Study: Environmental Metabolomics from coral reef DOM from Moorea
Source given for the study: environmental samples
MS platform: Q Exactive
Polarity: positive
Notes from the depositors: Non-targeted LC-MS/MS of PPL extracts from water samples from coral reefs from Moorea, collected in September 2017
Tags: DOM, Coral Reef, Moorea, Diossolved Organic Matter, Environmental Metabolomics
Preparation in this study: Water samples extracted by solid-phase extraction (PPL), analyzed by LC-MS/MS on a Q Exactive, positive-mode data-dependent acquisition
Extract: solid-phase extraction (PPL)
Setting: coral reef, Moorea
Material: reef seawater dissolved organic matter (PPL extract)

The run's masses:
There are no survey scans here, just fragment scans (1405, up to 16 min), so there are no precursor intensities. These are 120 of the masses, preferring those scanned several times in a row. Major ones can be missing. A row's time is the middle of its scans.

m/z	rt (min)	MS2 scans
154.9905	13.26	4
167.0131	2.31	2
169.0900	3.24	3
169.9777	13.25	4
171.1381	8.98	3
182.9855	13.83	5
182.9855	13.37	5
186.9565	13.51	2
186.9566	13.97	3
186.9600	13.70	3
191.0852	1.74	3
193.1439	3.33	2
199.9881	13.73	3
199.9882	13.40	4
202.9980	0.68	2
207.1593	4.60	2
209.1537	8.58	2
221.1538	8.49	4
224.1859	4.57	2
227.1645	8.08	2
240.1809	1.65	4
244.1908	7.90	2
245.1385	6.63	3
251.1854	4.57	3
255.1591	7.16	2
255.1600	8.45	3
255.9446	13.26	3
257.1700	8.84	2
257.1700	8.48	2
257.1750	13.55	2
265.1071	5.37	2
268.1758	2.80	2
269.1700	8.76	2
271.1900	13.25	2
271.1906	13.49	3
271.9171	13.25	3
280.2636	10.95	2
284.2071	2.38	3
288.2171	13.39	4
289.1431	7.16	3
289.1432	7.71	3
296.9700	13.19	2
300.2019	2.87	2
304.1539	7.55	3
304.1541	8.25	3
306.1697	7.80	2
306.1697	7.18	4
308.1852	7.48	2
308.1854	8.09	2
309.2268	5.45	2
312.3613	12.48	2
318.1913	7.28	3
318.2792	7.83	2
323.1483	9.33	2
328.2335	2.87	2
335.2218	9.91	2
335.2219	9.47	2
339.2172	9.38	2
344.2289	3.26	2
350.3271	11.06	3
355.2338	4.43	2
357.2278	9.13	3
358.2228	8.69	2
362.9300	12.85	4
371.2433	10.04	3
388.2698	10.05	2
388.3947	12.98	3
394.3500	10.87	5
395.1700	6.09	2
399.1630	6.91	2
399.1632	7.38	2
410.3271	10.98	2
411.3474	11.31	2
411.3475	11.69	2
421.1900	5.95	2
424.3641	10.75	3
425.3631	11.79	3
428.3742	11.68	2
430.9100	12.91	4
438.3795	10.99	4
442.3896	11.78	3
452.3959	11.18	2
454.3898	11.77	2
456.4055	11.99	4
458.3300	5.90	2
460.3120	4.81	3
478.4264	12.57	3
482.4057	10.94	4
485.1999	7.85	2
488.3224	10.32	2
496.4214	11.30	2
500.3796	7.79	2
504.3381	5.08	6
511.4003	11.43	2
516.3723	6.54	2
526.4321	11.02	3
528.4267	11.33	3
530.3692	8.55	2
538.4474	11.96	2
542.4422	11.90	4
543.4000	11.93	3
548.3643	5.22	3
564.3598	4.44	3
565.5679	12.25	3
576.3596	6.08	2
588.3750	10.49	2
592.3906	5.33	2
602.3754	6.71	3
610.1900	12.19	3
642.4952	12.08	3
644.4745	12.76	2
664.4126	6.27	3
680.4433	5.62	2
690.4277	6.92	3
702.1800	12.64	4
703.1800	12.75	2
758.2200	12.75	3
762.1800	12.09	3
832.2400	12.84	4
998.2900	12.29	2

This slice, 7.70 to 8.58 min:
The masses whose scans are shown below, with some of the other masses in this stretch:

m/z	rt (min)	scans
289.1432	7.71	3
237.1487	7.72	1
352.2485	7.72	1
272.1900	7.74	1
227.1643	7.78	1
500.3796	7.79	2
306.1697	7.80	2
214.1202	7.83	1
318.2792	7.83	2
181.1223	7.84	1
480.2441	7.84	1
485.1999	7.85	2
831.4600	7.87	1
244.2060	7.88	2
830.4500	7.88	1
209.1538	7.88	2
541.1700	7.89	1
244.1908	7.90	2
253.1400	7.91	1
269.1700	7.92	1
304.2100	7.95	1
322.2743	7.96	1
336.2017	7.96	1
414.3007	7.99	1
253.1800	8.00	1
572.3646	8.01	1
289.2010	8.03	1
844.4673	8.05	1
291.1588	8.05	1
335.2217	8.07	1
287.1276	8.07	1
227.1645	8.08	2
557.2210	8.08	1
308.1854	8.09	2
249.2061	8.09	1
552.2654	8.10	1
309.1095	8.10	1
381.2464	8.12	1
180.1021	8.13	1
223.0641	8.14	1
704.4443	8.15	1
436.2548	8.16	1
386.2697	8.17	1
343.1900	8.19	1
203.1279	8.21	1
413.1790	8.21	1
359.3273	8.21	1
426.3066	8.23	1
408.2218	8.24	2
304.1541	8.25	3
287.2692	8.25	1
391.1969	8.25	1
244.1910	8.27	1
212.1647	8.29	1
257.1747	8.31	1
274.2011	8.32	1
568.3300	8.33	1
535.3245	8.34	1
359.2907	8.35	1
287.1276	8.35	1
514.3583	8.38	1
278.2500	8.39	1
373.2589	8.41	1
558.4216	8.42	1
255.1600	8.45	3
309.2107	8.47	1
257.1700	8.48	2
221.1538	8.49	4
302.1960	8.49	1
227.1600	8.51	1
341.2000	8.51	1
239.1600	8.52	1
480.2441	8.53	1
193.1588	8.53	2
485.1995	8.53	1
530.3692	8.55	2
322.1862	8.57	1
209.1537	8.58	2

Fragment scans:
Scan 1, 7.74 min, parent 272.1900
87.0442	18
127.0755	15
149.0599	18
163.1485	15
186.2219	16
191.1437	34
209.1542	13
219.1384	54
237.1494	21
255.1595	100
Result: Fragments with one fitting formula: 163.1485 C12H19+. No confident formula. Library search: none.

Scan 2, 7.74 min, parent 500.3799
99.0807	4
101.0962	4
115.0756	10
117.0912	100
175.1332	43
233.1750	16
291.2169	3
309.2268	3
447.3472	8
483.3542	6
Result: [M+NH4]+ of C24H50O9, probably PPG (8), CC(O)COC(C)COC(C)COC(C)COC(C)COC(C)COC(C)COC(C)CO. Confidence 0.77. Likely class: Organooxygen compounds.
Chance of each structure for C24H50O9 [M+NH4]+: PPG (8), CC(O)COC(C)COC(C)COC(C)COC(C)COC(C)COC(C)COC(C)CO: 0.77; OCCCOCCCOCCCOCCCOCCCOCCCOCCCOCCCO: 0.05; CC(O)COC(C)COC(C)COC(C)COCC(C)OCC(C)OCC(C)OCC(C)O: 0.04; something else: 0.14
Annotated peaks: 99.0807: C6H11O+; 115.0756: C6H11O2+; 117.0912: C6H13O2+; 175.1332: C9H19O3+; 233.1750: C12H25O4+; 483.3542: C24H51O9+ (NH3 lost)

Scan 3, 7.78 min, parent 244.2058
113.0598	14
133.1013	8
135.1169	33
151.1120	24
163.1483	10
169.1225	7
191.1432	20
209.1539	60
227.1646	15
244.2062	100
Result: Fragments with one fitting formula: 163.1483 C12H19+, 135.1169 C10H15+, 133.1013 C10H13+. No confident formula. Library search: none.

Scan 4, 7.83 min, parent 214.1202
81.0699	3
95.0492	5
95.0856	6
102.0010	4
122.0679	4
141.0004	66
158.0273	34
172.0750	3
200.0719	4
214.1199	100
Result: Best ion formula, uncertain: C12H17NNaO+. Another ion of the same compound would help confirm this.

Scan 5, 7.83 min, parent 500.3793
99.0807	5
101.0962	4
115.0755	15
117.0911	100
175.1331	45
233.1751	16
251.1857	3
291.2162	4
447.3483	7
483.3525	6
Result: [M+NH4]+ of C24H50O9, probably PPG (8), CC(O)COC(C)COC(C)COC(C)COC(C)COC(C)COC(C)COC(C)CO. Confidence 0.77.
Chance of each structure for C24H50O9 [M+NH4]+: PPG (8), CC(O)COC(C)COC(C)COC(C)COC(C)COC(C)COC(C)COC(C)CO: 0.77; OCCCOCCCOCCCOCCCOCCCOCCCOCCCOCCCO: 0.05; CC(O)COC(C)COC(C)COC(C)COCC(C)OCC(C)OCC(C)OCC(C)O: 0.04; something else: 0.14
Annotated peaks: 99.0807: C6H11O+; 101.0962: C6H13O+; 115.0755: C6H11O2+; 117.0911: C6H13O2+; 175.1331: C9H19O3+; 233.1751: C12H25O4+; 483.3525: C24H51O9+ (NH3 lost)

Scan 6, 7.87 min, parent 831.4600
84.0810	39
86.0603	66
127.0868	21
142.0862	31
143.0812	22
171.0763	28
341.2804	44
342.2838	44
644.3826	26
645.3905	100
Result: Fragments with one fitting formula: 171.0763 C7H11N2O3+, 143.0812 C6H11N2O2+, 142.0862 C7H12NO2+, 127.0868 C6H11N2O+, 86.0603 C4H8NO+, 84.0810 C5H10N+. Commonly read as 84.0810 (lysine or pipecolate immonium), though other structures fit. No confident formula. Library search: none.

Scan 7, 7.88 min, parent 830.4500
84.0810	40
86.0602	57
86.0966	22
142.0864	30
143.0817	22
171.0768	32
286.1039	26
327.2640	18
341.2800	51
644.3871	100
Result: Fragments with one fitting formula: 171.0768 C7H11N2O3+, 143.0817 C6H11N2O2+, 142.0864 C7H12NO2+, 86.0966 C5H12N+, 86.0602 C4H8NO+, 84.0810 C5H10N+. Commonly read as 86.0966 (leucine or isoleucine immonium), 84.0810 (lysine or pipecolate immonium), though other structures fit. No confident formula. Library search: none.

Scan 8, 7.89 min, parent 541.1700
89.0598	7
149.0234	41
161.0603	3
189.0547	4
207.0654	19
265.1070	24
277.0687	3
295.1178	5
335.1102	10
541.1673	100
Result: C26H30NaO11+; most likely C26H30O11 as [M+Na]+. No structure assigned. Confidence 0.98.
Annotated peaks: 89.0598: C4H9O2+; 149.0234: C8H5O3+; 161.0603: C10H9O2+; 189.0547: C11H9O3+; 207.0654: C11H11O4+; 265.1070: C14H17O5+; 277.0687: C12H14NaO6+; 295.1178: C15H19O6+; 335.1102: C15H20NaO7+; 541.1673: C26H30NaO11+ (precursor)

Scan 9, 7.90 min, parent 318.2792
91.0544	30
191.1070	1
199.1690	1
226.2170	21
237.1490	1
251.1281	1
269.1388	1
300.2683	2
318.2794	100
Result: Ion formula C21H36NO+; adduct and structure open. Confidence 1.00. Likely class: Benzene and substituted derivatives.
Annotated peaks: 91.0544: C7H7+; 226.2170: C14H28NO+ (C7H8 lost); 300.2683: C21H34N+ (H2O lost); 318.2794: C21H36NO+ (precursor)

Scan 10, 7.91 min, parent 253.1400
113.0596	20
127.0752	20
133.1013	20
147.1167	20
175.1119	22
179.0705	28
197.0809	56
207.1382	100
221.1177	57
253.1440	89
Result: Fragments with one fitting formula: 127.0752 C7H11O2+, 113.0596 C6H9O2+. No confident formula. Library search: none.

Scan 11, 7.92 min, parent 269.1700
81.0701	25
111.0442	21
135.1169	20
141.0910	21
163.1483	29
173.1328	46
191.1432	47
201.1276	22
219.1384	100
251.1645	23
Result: Fragments with one fitting formula: 163.1483 C12H19+, 135.1169 C10H15+, 81.0701 C6H9+. No confident formula. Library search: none.

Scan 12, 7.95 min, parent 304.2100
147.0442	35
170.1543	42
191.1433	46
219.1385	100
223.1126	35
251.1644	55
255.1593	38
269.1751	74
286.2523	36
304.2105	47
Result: No confident formula. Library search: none.

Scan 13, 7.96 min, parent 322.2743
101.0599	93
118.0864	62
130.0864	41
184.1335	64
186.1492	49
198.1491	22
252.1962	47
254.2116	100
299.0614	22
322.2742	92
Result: C20H36NO2+; most likely C20H35NO2 as [M+H]+. No structure assigned. Confidence 0.89.
Annotated peaks: 101.0599: C5H9O2+; 118.0864: C5H12NO2+; 130.0864: C6H12NO2+; 184.1335: C10H18NO2+; 186.1492: C10H20NO2+; 198.1491: C11H20NO2+; 252.1962: C15H26NO2+ (C5H10 lost); 254.2116: C15H28NO2+ (C5H8 lost); 322.2742: C20H36NO2+ (precursor)

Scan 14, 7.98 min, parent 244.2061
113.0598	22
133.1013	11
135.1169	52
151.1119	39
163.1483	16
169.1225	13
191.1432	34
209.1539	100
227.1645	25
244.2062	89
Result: Best ion formula, uncertain: C17H26N+. Another ion of the same compound would help confirm this. Some main peaks are unassigned, so the spectrum may be mixed.

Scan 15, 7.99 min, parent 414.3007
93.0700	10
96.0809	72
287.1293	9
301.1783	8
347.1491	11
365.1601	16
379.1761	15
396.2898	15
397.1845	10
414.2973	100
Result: Neutral losses: H2O to 396.2898. Formula candidates: C26H40NO3+ 0.83. Assuming C26H40NO3+: assigned ions: 396.2898 C26H38NO2+, 96.0809 C6H10N+, 93.0700 C7H9+. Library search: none.

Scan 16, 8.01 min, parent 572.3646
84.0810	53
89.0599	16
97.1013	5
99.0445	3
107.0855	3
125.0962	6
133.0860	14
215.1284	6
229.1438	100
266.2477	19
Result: Ion formula C26H54NO12+; adduct and structure open. Confidence 1.00.
Annotated peaks: 89.0599: C4H9O2+; 97.1013: C7H13+; 125.0962: C8H13O+; 133.0860: C6H13O3+; 215.1284: C11H19O4+; 229.1438: C12H21O4+; 266.2477: C17H32NO+

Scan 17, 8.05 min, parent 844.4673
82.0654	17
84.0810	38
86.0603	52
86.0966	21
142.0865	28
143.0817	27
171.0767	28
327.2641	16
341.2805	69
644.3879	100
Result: Fragments with one fitting formula: 171.0767 C7H11N2O3+, 143.0817 C6H11N2O2+, 142.0865 C7H12NO2+, 86.0966 C5H12N+, 86.0603 C4H8NO+, 84.0810 C5H10N+, 82.0654 C5H8N+. Commonly read as 86.0966 (leucine or isoleucine immonium), 84.0810 (lysine or pipecolate immonium), though other structures fit. No confident formula. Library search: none.

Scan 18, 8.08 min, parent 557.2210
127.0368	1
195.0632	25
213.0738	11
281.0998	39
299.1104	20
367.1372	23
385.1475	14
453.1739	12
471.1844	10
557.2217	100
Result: [M+Na]+ of C24H38O13, probably CC(O)CC(=O)OC(C)CC(=O)OC(C)CC(=O)OC(C)CC(=O)OC(C)CC(=O)OC(C)CC(=O)O. Confidence 0.79. Likely class: Carboxylic acids and derivatives.
Chance of each structure for C24H38O13 [M+Na]+: CC(O)CC(=O)OC(C)CC(=O)OC(C)CC(=O)OC(C)CC(=O)OC(C)CC(=O)OC(C)CC(=O)O: 0.79; something else: 0.21
Annotated peaks: 195.0632: C8H12NaO4+; 213.0738: C8H14NaO5+; 281.0998: C12H18NaO6+; 299.1104: C12H20NaO7+; 367.1372: C16H24NaO8+; 385.1475: C16H26NaO9+; 453.1739: C20H30NaO10+; 471.1844: C20H32NaO11+ (C4H6O2 lost); 557.2217: C24H38NaO13+ (precursor)

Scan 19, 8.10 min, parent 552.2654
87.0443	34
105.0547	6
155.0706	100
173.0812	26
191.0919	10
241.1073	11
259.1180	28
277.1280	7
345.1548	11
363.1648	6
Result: Appears at about the same time as scan 18, and together they fit one molecule, C24H38O13, as [M+Na]+ there and [M+NH4]+ here. [M+NH4]+ of C24H38O13, probably CC(O)CC(=O)OC(C)CC(=O)OC(C)CC(=O)OC(C)CC(=O)OC(C)CC(=O)OC(C)CC(=O)O. Confidence 0.76. Likely class: Carboxylic acids and derivatives.
Chance of each structure for C24H38O13 [M+NH4]+: CC(O)CC(=O)OC(C)CC(=O)OC(C)CC(=O)OC(C)CC(=O)OC(C)CC(=O)OC(C)CC(=O)O: 0.76; something else: 0.24
Annotated peaks: 87.0443: C4H7O2+; 105.0547: C4H9O3+; 155.0706: C8H11O3+; 173.0812: C8H13O4+; 191.0919: C8H15O5+; 241.1073: C12H17O5+; 259.1180: C12H19O6+; 277.1280: C12H21O7+; 345.1548: C16H25O8+; 363.1648: C16H27O9+

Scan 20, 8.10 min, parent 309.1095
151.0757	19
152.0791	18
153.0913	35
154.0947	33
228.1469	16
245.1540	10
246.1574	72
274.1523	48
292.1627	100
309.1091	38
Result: Fragments with one fitting formula: 153.0913 C9H13O2+. No confident formula. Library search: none.

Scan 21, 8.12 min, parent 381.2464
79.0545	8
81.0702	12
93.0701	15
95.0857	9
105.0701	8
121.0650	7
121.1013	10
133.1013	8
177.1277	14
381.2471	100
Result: Formula candidates: C22H37O3S+ 0.55. Assuming C22H37O3S+: peaks explained: 177.1277 C12H17O+, 133.1013 C10H13+, 121.1013 C9H13+, 121.0650 C8H9O+, 105.0701 C8H9+, 95.0857 C7H11+, 93.0701 C7H9+, 81.0702 C6H9+, 79.0545 C6H7+. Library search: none.

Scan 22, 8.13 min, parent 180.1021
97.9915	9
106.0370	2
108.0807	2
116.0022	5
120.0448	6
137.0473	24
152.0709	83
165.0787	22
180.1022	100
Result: [M+H]+ of C10H13NO2; best candidate, uncertain: ethyl 4-(methylamino)benzoate, CCOC(=O)c1ccc(NC)cc1. Confidence 0.54. Likely class: Benzene and substituted derivatives.
Chance of each structure for C10H13NO2 [M+H]+: ethyl 4-(methylamino)benzoate, CCOC(=O)c1ccc(NC)cc1: 0.54; something else: 0.46
Annotated peaks: 120.0448: C7H6NO+ (C3H8O lost); 137.0473: C7H7NO2+•; 152.0709: C8H10NO2+ (C2H4 lost); 165.0787: C9H11NO2+•; 180.1022: C10H14NO2+ (precursor)

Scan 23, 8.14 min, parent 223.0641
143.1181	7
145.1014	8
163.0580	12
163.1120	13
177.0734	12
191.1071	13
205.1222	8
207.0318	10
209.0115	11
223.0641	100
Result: No confident formula. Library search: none.

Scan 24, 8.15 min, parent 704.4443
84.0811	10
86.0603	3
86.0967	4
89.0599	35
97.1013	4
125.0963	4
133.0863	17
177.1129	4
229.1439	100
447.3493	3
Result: C32H66NO15+; most likely C32H62O15 as [M+NH4]+. No structure assigned. Confidence 0.97.
Chance of each structure for C32H62O15 [M+NH4]+: COC(=O)CCCCCCCC(=O)OCCOCCOCCOCCOCCOCCOCCOCCOCCOCCOCCO (in silico): 0.16; something else: 0.84
Annotated peaks: 89.0599: C4H9O2+; 125.0963: C8H13O+; 133.0863: C6H13O3+; 177.1129: C8H17O4+; 229.1439: C12H21O4+

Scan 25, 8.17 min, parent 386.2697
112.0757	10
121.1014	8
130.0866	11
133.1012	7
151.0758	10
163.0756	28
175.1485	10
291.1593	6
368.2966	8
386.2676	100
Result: C24H36NO3+; most likely C24H35NO3 as [M+H]+. No structure assigned. Confidence 0.83.
Annotated peaks: 112.0757: C6H10NO+; 121.1014: C9H13+; 130.0866: C6H12NO2+; 133.1012: C10H13+; 151.0758: C9H11O2+; 163.0756: C10H11O2+; 175.1485: C13H19+; 386.2676: C24H36NO3+ (precursor)

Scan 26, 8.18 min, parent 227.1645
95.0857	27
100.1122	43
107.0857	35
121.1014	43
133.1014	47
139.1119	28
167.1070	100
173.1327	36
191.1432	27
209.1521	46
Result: C13H23O3+; most likely C13H22O3 as [M+H]+. No structure assigned. Confidence 0.88.
Annotated peaks: 95.0857: C7H11+; 107.0857: C8H11+; 121.1014: C9H13+; 133.1014: C10H13+; 139.1119: C9H15O+ (C4H8O2 lost); 167.1070: C10H15O2+ (C3H8O lost); 173.1327: C13H17+ (3 H2O lost); 191.1432: C13H19O+ (2 H2O lost)

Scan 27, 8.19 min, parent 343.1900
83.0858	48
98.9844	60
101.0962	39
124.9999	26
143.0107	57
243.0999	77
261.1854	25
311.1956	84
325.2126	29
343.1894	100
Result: Best ion formula, uncertain: C14H32O7P+. Confidence 0.82.
Annotated peaks: 83.0858: C6H11+; 98.9844: H4O4P+; 101.0962: C6H13O+; 124.9999: C2H6O4P+; 143.0107: C2H8O5P+; 243.0999: C8H20O6P+; 343.1894: C14H32O7P+ (precursor)

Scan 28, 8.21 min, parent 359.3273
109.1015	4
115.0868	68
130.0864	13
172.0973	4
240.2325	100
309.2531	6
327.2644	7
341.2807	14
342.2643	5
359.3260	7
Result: Best ion formula, uncertain: C20H43N2O3+. Confidence 0.73.
Annotated peaks: 115.0868: C5H11N2O+; 130.0864: C6H12NO2+; 240.2325: C15H30NO+; 359.3260: C20H43N2O3+ (precursor)

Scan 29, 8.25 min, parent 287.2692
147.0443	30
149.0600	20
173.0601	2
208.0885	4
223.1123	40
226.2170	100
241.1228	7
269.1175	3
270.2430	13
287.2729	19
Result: C16H35N2O2+; most likely C16H34N2O2 as [M+H]+. No structure assigned. Confidence 0.88.
Chance of each structure for C16H34N2O2 [M+H]+: N-[2-(2-hydroxyethylamino)ethyl]dodecanamide, CCCCCCCCCCCC(=O)NCCNCCO: 0.13; something else: 0.87
Annotated peaks: 226.2170: C14H28NO+ (C2H7NO lost); 270.2430: C16H32NO2+ (NH3 lost); 287.2729: C16H35N2O2+ (precursor)

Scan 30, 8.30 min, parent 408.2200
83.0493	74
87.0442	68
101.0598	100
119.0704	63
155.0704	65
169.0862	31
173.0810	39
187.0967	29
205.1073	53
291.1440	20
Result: Fragments with one fitting formula: 173.0810 C8H13O4+, 155.0704 C8H11O3+, 119.0704 C5H11O3+, 101.0598 C5H9O2+, 87.0442 C4H7O2+, 83.0493 C5H7O+. No confident formula. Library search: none.

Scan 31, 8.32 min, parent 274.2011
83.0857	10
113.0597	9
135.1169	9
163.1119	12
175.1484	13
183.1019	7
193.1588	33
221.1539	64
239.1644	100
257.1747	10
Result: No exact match. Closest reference: 3-(5,6-dihydroxyheptyl)-4-methyl-2H-furan-5-one, CC1=C(CCCCC(O)C(C)O)COC1=O ([M+NH4]+ 246.1700), shifted by +28.0313 (+C2H4). (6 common, 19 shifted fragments) So [M+NH4]+ of C14H24O4. The scaffold is a hypothesis.
Annotated peaks: 135.1169: C10H15+; 163.1119: C11H15O+; 175.1484: C13H19+; 193.1588: C13H21O+; 221.1539: C14H21O2+ (2 H2O + NH3 lost); 239.1644: C14H23O3+ (H2O + NH3 lost); 257.1747: C14H25O4+ (NH3 lost)

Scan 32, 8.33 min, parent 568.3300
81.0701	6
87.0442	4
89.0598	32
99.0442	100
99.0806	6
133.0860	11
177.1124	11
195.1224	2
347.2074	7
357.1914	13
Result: Formula candidates: C30H50NO7S+ 0.73. Top candidate: [M+H]+ of C30H49NO7S. Assuming C30H50NO7S+: fragments: 357.1914 C18H29O7+, 347.2074 C17H31O7+, 99.0806 C6H11O+, 99.0442 C5H7O2+, 81.0701 C6H9+. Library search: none.

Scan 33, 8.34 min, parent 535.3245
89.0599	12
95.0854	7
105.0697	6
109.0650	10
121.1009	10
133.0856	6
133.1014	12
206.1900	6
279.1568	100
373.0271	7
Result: Appears at about the same time as scan 31, and together they fit one molecule, C14H24O4, as [M+NH4]+ there and [2M+Na]+ here. So this ion is probably C28H48NaO8+.
Annotated peaks: 95.0854: C7H11+; 105.0697: C8H9+; 109.0650: C7H9O+; 121.1009: C9H13+; 133.1014: C10H13+; 279.1568: C14H24NaO4+

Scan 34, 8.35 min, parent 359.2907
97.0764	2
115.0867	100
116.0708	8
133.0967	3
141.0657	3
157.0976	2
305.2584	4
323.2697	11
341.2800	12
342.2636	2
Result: Likely 3-hydroxytetradecanoyl ornithine, CCCCCCCCCCCC(O)CC(=O)NC(CCCN)C(=O)O or a close isomer (C19H38N2O4, [M+H]+). Confidence 0.72. Likely class: Carboxylic acids and derivatives.
Annotated peaks: 115.0867: C5H11N2O+; 116.0708: C5H10NO2+; 323.2697: C19H35N2O2+ (2 H2O lost); 341.2800: C19H37N2O3+ (H2O lost)

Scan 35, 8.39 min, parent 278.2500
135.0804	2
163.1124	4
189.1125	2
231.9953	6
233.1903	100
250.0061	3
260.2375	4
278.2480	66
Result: Best ion formula, uncertain: C18H32NO+. Confidence 0.77.
Annotated peaks: 163.1124: C11H15O+; 233.1903: C16H25O+ (C2H7N lost); 260.2375: C18H30N+ (H2O lost); 278.2480: C18H32NO+ (precursor)

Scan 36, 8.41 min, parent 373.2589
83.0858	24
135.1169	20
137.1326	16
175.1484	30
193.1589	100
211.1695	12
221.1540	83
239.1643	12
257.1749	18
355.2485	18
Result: C20H37O6+; most likely C20H36O6 as [M+H]+. No structure assigned. Confidence 0.87.
Annotated peaks: 83.0858: C6H11+; 135.1169: C10H15+; 137.1326: C10H17+; 175.1484: C13H19+; 193.1589: C13H21O+; 211.1695: C13H23O2+; 239.1643: C14H23O3+; 257.1749: C14H25O4+; 355.2485: C20H35O5+ (H2O lost)

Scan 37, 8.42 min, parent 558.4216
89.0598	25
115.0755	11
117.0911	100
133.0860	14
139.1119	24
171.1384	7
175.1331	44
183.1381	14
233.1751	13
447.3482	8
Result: C27H60NO10+; most likely C27H56O10 as [M+NH4]+. No structure assigned. Confidence 0.90. Likely class: Organooxygen compounds.
Annotated peaks: 89.0598: C4H9O2+; 115.0755: C6H11O2+; 117.0911: C6H13O2+; 133.0860: C6H13O3+; 139.1119: C9H15O+; 171.1384: C10H19O2+; 175.1331: C9H19O3+; 183.1381: C11H19O2+; 233.1751: C12H25O4+

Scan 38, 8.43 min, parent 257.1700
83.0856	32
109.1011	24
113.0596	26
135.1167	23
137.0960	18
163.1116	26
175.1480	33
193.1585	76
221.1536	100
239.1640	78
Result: Fragments with one fitting formula: 137.0960 C9H13O+, 135.1167 C10H15+, 109.1011 C8H13+, 83.0856 C6H11+. No confident formula. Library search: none.

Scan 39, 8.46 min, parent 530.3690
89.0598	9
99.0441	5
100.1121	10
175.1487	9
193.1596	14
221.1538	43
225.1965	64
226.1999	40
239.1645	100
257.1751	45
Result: C28H52NO8+; most likely C28H48O8 as [M+NH4]+. No structure assigned. Confidence 0.85.
Annotated peaks: 99.0441: C5H7O2+; 175.1487: C13H19+; 193.1596: C13H21O+; 221.1538: C14H21O2+; 239.1645: C14H23O3+; 257.1751: C14H25O4+

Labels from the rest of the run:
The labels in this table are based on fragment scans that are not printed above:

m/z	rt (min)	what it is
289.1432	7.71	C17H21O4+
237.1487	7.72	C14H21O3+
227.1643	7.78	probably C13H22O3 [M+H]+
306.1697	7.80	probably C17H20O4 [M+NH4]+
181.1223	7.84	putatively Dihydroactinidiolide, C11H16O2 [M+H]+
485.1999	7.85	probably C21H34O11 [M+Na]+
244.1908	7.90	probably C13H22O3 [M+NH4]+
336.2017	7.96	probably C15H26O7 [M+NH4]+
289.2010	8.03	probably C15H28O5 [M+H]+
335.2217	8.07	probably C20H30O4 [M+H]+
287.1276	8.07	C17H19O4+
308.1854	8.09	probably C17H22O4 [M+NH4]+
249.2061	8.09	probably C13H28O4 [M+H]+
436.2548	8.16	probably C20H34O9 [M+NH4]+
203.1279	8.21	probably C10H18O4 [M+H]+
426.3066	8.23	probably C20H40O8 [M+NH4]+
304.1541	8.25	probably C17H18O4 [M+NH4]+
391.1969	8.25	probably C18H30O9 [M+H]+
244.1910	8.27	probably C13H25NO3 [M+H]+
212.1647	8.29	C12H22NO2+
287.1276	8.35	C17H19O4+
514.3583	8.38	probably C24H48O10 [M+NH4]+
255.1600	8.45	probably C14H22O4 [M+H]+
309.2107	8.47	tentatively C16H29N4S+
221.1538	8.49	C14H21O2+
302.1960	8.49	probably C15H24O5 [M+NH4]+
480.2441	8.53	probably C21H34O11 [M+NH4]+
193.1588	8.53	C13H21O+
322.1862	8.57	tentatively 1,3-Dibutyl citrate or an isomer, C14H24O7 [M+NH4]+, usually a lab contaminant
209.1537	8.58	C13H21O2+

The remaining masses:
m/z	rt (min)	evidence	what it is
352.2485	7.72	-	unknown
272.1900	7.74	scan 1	unknown
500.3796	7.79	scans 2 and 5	likely PPG (8), C24H50O9 [M+NH4]+, usually a lab contaminant
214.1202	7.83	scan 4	tentatively C12H17NNaO+
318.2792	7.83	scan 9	C21H36NO+
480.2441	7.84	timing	probably [M+NH4]+ of the molecule that gives 485.1999 (C21H34O11)
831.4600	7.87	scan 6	unknown
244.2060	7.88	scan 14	tentatively C17H26N+ (the spectrum may be mixed)
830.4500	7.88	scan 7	unknown
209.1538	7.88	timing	probably [M+H-H2O]+ of the molecule that gives 244.1908 (C13H22O3)
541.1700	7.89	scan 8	probably C26H30O11 [M+Na]+
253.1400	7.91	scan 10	unknown
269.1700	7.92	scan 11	unknown
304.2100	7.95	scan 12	unknown
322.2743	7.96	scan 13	probably C20H35NO2 [M+H]+
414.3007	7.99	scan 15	unknown
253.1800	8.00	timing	probably [M+H-2H2O]+ of the molecule that gives 289.2010 (C15H28O5)
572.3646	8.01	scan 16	C26H54NO12+
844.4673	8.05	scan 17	unknown
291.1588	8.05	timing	probably [M+H]+ of the molecule that gives 308.1854 (C17H22O4)
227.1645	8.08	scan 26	probably C13H22O3 [M+H]+
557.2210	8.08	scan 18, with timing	probably [M+Na]+ of the molecule that gives 552.2654 (C24H38O13), usually a lab contaminant
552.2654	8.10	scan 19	likely CC(O)CC(=O)OC(C)CC(=O)OC(C)CC(=O)OC(C)CC(=O)OC(C)CC(=O)OC(C)CC(=O)O, C24H38O13 [M+NH4]+, usually a lab contaminant
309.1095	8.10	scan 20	unknown
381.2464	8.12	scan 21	unknown
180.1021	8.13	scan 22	tentatively ethyl 4-(methylamino)benzoate, C10H13NO2 [M+H]+
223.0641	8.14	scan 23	unknown
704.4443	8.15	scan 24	probably C32H62O15 [M+NH4]+
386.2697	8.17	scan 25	probably C24H35NO3 [M+H]+
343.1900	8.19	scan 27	tentatively C14H32O7P+
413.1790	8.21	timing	probably [M+Na]+ of the molecule that gives 391.1969 (C18H30O9)
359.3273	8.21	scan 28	tentatively C20H43N2O3+
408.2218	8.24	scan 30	unknown
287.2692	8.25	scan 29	probably C16H34N2O2 [M+H]+
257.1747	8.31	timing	probably [M+H]+ of the molecule that gives 274.2011 (C14H24O4)
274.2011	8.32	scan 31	probably C14H24O4 [M+NH4]+
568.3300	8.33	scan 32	unknown
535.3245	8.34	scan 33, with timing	probably [2M+Na]+ of the molecule that gives 274.2011 (C14H24O4)
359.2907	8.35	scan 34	likely 3-hydroxytetradecanoyl ornithine or an isomer, C19H38N2O4 [M+H]+
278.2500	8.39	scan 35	tentatively C18H32NO+
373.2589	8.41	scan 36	probably C20H36O6 [M+H]+
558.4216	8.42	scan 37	probably C27H56O10 [M+NH4]+
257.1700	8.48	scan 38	unknown
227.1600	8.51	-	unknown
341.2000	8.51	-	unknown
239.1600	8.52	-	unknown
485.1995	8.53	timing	probably [M+Na]+ of the molecule that gives 480.2441 (C21H34O11)
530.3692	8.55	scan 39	probably C28H48O8 [M+NH4]+

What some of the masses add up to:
- At 7.85 min, 2 masses probably come from one molecule, C21H34O11: 485.1999 [M+Na]+ and 480.2441 [M+NH4]+.
- At 7.90 min, 2 masses probably come from one molecule, C13H22O3: 244.1908 [M+NH4]+ and 209.1538 [M+H-H2O]+.
- At 8.03 min, 2 masses probably come from one molecule, C15H28O5: 289.2010 [M+H]+ and 253.1800 [M+H-2H2O]+.
- At 8.09 min, 2 masses probably come from one molecule, C17H22O4: 308.1854 [M+NH4]+ and 291.1588 [M+H]+.
- At 8.10 min, 2 masses probably come from one molecule, likely CC(O)CC(=O)OC(C)CC(=O)OC(C)CC(=O)OC(C)CC(=O)OC(C)CC(=O)OC(C)CC(=O)O (C24H38O13), usually a lab contaminant: 552.2654 [M+NH4]+ and 557.2210 [M+Na]+.
- At 8.25 min, 2 masses probably come from one molecule, C18H30O9: 391.1969 [M+H]+ and 413.1790 [M+Na]+.
- At 8.32 min, 3 masses probably come from one molecule, C14H24O4: 274.2011 [M+NH4]+, 257.1747 [M+H]+ and 535.3245 [2M+Na]+.
- At 8.53 min, 2 masses probably come from one molecule, C21H34O11: 480.2441 [M+NH4]+ and 485.1995 [M+Na]+.